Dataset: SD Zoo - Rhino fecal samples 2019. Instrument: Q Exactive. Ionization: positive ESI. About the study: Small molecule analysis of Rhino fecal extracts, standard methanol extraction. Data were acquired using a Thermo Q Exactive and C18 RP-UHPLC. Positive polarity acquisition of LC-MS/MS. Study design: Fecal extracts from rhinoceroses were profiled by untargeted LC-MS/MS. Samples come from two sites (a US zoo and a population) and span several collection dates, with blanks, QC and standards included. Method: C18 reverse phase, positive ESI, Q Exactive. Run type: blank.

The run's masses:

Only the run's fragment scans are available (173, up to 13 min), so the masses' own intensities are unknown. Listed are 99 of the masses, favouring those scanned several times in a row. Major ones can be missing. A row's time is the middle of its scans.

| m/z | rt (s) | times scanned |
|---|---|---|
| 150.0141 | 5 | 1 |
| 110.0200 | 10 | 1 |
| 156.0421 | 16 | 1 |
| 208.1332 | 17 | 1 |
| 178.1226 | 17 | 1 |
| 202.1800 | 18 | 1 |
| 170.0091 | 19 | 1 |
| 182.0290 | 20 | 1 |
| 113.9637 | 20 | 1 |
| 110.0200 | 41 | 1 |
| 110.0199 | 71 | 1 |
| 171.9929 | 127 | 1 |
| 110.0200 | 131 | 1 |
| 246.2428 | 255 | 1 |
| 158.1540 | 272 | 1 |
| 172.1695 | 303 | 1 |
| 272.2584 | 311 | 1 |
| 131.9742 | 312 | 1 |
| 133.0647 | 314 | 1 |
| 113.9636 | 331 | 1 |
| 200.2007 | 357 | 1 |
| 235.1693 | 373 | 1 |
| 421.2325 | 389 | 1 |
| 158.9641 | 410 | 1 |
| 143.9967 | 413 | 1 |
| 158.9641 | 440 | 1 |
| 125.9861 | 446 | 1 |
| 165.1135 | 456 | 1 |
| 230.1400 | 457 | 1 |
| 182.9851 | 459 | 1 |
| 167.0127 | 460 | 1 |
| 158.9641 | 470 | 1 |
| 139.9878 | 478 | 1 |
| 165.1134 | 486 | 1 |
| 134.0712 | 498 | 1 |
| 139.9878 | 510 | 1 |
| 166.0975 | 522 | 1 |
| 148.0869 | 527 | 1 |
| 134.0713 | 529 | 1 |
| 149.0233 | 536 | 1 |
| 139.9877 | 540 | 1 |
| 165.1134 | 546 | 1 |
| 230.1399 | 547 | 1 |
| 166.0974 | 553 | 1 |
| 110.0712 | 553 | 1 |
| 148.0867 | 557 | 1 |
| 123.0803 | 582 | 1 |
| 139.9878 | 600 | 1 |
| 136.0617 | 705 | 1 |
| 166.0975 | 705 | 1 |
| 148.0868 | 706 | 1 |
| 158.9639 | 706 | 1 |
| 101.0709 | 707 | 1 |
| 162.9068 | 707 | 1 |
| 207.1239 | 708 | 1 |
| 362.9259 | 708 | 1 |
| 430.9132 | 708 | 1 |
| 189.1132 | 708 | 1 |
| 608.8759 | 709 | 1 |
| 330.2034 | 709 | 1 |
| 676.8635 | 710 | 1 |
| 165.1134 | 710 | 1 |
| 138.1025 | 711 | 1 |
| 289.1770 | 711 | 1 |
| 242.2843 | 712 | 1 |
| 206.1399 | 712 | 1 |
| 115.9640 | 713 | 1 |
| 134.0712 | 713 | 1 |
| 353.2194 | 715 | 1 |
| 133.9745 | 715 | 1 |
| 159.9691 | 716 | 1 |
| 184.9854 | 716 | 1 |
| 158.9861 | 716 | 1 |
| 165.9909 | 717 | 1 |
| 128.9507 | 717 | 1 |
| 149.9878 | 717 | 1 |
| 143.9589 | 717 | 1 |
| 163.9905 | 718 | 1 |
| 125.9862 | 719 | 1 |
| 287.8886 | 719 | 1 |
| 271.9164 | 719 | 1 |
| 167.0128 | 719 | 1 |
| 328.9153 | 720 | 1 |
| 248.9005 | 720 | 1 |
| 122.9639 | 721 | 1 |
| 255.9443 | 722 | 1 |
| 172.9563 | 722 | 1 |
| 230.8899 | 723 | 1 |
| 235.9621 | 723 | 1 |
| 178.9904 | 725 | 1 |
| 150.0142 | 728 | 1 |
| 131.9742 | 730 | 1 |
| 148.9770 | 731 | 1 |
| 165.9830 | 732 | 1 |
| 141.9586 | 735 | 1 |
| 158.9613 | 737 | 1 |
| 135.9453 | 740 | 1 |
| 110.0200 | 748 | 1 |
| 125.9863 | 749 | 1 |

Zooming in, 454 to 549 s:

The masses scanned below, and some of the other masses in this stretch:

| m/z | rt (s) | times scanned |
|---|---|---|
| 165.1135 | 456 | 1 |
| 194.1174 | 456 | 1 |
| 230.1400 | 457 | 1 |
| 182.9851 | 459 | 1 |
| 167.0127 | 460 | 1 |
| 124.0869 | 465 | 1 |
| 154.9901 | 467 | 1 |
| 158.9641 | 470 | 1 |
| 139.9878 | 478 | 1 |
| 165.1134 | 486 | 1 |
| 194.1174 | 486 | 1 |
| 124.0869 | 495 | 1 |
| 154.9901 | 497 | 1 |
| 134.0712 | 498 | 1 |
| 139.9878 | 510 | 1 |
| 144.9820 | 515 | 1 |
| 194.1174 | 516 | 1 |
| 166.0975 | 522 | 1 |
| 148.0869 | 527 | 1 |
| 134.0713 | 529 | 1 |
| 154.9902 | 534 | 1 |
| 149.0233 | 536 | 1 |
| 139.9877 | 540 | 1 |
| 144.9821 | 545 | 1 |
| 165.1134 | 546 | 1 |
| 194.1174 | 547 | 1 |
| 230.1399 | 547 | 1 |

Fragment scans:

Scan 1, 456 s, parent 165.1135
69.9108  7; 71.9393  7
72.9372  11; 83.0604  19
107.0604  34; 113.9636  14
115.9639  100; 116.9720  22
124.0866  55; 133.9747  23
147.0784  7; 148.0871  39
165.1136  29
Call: Ion formula probably C8H13N4+.

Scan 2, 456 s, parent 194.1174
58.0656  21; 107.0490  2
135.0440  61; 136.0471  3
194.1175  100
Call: Tentatively (4-carboxyphenyl)methyl-trimethylazanium, C[N+](C)(C)Cc1ccc(C(=O)O)cc1 (C11H16NO2, [M]+).
Structure candidates for C11H16NO2 [M]+, most likely first:
- (4-carboxyphenyl)methyl-trimethylazanium, C[N+](C)(C)Cc1ccc(C(=O)O)cc1, p=58%
- (3-carboxyphenyl)methyl-trimethylazanium, C[N+](C)(C)Cc1cccc(C(=O)O)c1, p=6%
- none of these, p=36%
Peak assignments:
- 58.0656: C3H8N+
- 135.0440: C8H7O2+
- 194.1175: C11H16NO2+ precursor

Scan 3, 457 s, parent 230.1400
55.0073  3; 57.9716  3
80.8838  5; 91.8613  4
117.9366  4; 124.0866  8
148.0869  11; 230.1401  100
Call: Ion formula C12H16N5+; adduct and structure open. A better scan would help confirm this.

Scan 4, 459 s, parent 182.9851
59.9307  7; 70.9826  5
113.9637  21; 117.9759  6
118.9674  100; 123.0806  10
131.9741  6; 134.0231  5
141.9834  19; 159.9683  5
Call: Likely inorganic or metal-containing ion.

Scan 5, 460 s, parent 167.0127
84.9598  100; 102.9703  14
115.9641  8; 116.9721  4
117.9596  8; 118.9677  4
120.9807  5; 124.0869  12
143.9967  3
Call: Likely inorganic or metal-containing ion.

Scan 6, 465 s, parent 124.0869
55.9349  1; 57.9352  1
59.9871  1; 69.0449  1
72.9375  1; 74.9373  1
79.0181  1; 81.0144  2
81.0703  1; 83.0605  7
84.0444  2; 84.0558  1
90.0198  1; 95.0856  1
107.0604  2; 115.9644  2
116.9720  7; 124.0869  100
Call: Ion formula C6H10N3+; adduct and structure open.

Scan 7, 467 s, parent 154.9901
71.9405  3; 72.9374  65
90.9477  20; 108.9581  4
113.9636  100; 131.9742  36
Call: Likely inorganic or metal-containing ion.

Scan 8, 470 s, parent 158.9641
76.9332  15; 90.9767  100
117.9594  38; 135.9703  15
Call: Likely salt cluster ion.

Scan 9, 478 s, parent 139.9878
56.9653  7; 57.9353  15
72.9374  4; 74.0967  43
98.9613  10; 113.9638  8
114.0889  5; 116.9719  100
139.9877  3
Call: Likely inorganic or metal-containing ion.

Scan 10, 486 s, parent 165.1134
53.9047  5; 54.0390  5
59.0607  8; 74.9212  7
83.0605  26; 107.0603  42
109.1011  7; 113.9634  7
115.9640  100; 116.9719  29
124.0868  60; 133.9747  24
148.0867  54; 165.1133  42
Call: Ion formula probably C8H13N4+.
Peak assignments:
- 59.0607: C2H7N2+
- 83.0605: C4H7N2+
- 107.0603: C6H7N2+
- 124.0868: C6H10N3+
- 148.0867: C8H10N3+
- 165.1133: C8H13N4+ precursor

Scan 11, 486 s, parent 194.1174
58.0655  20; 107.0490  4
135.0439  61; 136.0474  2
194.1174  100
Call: Tentatively (4-carboxyphenyl)methyl-trimethylazanium, C[N+](C)(C)Cc1ccc(C(=O)O)cc1 (C11H16NO2, [M]+).
Structure candidates for C11H16NO2 [M]+, most likely first:
- (4-carboxyphenyl)methyl-trimethylazanium, C[N+](C)(C)Cc1ccc(C(=O)O)cc1, p=58%
- (3-carboxyphenyl)methyl-trimethylazanium, C[N+](C)(C)Cc1cccc(C(=O)O)c1, p=6%
- none of these, p=36%
Peak assignments:
- 58.0655: C3H8N+
- 107.0490: C7H7O+
- 135.0439: C8H7O2+
- 194.1174: C11H16NO2+ precursor

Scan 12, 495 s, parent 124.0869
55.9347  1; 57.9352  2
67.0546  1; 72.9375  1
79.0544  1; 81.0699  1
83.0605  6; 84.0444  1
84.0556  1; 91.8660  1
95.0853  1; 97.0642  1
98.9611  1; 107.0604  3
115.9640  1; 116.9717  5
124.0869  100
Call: Ion formula C6H10N3+; adduct and structure open.

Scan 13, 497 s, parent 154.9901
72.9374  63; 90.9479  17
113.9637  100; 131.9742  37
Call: Likely inorganic or metal-containing ion.

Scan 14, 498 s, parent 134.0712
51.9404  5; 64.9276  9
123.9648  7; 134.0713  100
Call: Ion formula probably C7H8N3+.

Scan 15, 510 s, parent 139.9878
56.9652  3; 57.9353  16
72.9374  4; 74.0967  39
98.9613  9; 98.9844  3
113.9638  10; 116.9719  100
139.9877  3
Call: Likely inorganic or metal-containing ion.

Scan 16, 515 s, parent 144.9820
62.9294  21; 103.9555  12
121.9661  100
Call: Likely inorganic or metal-containing ion.

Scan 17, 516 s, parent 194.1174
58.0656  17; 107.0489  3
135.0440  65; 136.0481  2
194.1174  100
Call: Tentatively (4-carboxyphenyl)methyl-trimethylazanium, C[N+](C)(C)Cc1ccc(C(=O)O)cc1 (C11H16NO2, [M]+).
Structure candidates for C11H16NO2 [M]+, most likely first:
- (4-carboxyphenyl)methyl-trimethylazanium, C[N+](C)(C)Cc1ccc(C(=O)O)cc1, p=58%
- (3-carboxyphenyl)methyl-trimethylazanium, C[N+](C)(C)Cc1cccc(C(=O)O)c1, p=6%
- none of these, p=36%
Peak assignments:
- 58.0656: C3H8N+
- 135.0440: C8H7O2+
- 194.1174: C11H16NO2+ precursor

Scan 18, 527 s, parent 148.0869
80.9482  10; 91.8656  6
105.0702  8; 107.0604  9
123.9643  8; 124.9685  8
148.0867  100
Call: Ion formula probably C8H10N3+.

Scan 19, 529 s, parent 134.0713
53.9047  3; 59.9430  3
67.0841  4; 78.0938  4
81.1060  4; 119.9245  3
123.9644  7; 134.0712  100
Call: Ion formula C7H8N3+; adduct and structure open. A better scan would help confirm this.

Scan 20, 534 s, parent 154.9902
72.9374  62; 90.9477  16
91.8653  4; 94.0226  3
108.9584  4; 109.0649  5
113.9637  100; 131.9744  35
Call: Likely inorganic or metal-containing ion.

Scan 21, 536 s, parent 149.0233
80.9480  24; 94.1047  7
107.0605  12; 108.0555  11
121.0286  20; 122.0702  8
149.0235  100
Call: Ion formula probably C8H5O3+.

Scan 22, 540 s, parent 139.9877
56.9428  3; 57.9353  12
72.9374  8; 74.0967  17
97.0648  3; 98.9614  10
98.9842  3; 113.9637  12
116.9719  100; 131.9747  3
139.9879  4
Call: Likely inorganic or metal-containing ion.

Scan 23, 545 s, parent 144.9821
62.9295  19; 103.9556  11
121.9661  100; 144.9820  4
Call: Likely inorganic or metal-containing ion.

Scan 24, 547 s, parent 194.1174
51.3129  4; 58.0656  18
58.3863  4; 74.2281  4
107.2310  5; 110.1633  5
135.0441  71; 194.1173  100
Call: Tentatively (4-carboxyphenyl)methyl-trimethylazanium, C[N+](C)(C)Cc1ccc(C(=O)O)cc1 (C11H16NO2, [M]+).
Structure candidates for C11H16NO2 [M]+, most likely first:
- (4-carboxyphenyl)methyl-trimethylazanium, C[N+](C)(C)Cc1ccc(C(=O)O)cc1, p=58%
- (3-carboxyphenyl)methyl-trimethylazanium, C[N+](C)(C)Cc1cccc(C(=O)O)c1, p=6%
- none of these, p=36%
Peak assignments:
- 58.0656: C3H8N+
- 135.0441: C8H7O2+
- 194.1173: C11H16NO2+ precursor

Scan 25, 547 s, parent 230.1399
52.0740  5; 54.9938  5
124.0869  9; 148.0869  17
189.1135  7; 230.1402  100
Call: Ion formula probably C12H16N5+.
Peak assignments:
- 124.0869: C6H10N3+
- 148.0869: C8H10N3+
- 189.1135: C10H13N4+
- 230.1402: C12H16N5+ precursor

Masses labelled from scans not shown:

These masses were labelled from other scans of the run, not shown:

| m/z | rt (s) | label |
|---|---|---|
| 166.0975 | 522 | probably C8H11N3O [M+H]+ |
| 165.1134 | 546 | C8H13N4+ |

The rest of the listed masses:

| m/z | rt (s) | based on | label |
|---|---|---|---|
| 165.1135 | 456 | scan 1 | tentatively C8H13N4+ |
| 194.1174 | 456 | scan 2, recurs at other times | tentatively (4-carboxyphenyl)methyl-trimethylazanium, C11H16NO2 [M]+, usually a lab contaminant (perhaps background, or a peak's tail) |
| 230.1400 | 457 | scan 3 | probably C12H16N5+ |
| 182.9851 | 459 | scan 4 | probably an inorganic or metal-containing ion |
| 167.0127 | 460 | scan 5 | probably an inorganic or metal-containing ion |
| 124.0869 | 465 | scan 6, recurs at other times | probably C6H10N3+ (perhaps background, or a peak's tail) |
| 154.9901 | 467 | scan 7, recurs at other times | probably an inorganic or metal-containing ion (perhaps background, or a peak's tail) |
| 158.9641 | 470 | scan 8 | probably a salt cluster ion |
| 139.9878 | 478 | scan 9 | probably an inorganic or metal-containing ion |
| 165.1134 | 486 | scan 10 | tentatively C8H13N4+ |
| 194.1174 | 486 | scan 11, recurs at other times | tentatively (4-carboxyphenyl)methyl-trimethylazanium, C11H16NO2 [M]+, usually a lab contaminant (perhaps background, or a peak's tail) |
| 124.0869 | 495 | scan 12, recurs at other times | probably C6H10N3+ (perhaps background, or a peak's tail) |
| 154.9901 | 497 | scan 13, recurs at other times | probably an inorganic or metal-containing ion (perhaps background, or a peak's tail) |
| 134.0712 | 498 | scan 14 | tentatively C7H8N3+ |
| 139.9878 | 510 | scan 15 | probably an inorganic or metal-containing ion |
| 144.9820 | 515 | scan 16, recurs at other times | probably an inorganic or metal-containing ion (perhaps background, or a peak's tail) |
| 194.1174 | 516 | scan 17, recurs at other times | tentatively (4-carboxyphenyl)methyl-trimethylazanium, C11H16NO2 [M]+, usually a lab contaminant (perhaps background, or a peak's tail) |
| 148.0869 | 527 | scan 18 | tentatively C8H10N3+ |
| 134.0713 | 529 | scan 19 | probably C7H8N3+ |
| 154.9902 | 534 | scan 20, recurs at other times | probably an inorganic or metal-containing ion (perhaps background, or a peak's tail) |
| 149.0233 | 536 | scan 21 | tentatively C8H5O3+ |
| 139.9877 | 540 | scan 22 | probably an inorganic or metal-containing ion |
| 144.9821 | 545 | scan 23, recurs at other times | probably an inorganic or metal-containing ion (perhaps background, or a peak's tail) |
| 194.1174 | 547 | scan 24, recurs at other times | tentatively (4-carboxyphenyl)methyl-trimethylazanium, C11H16NO2 [M]+, usually a lab contaminant (perhaps background, or a peak's tail) |
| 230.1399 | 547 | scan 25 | tentatively C12H16N5+ |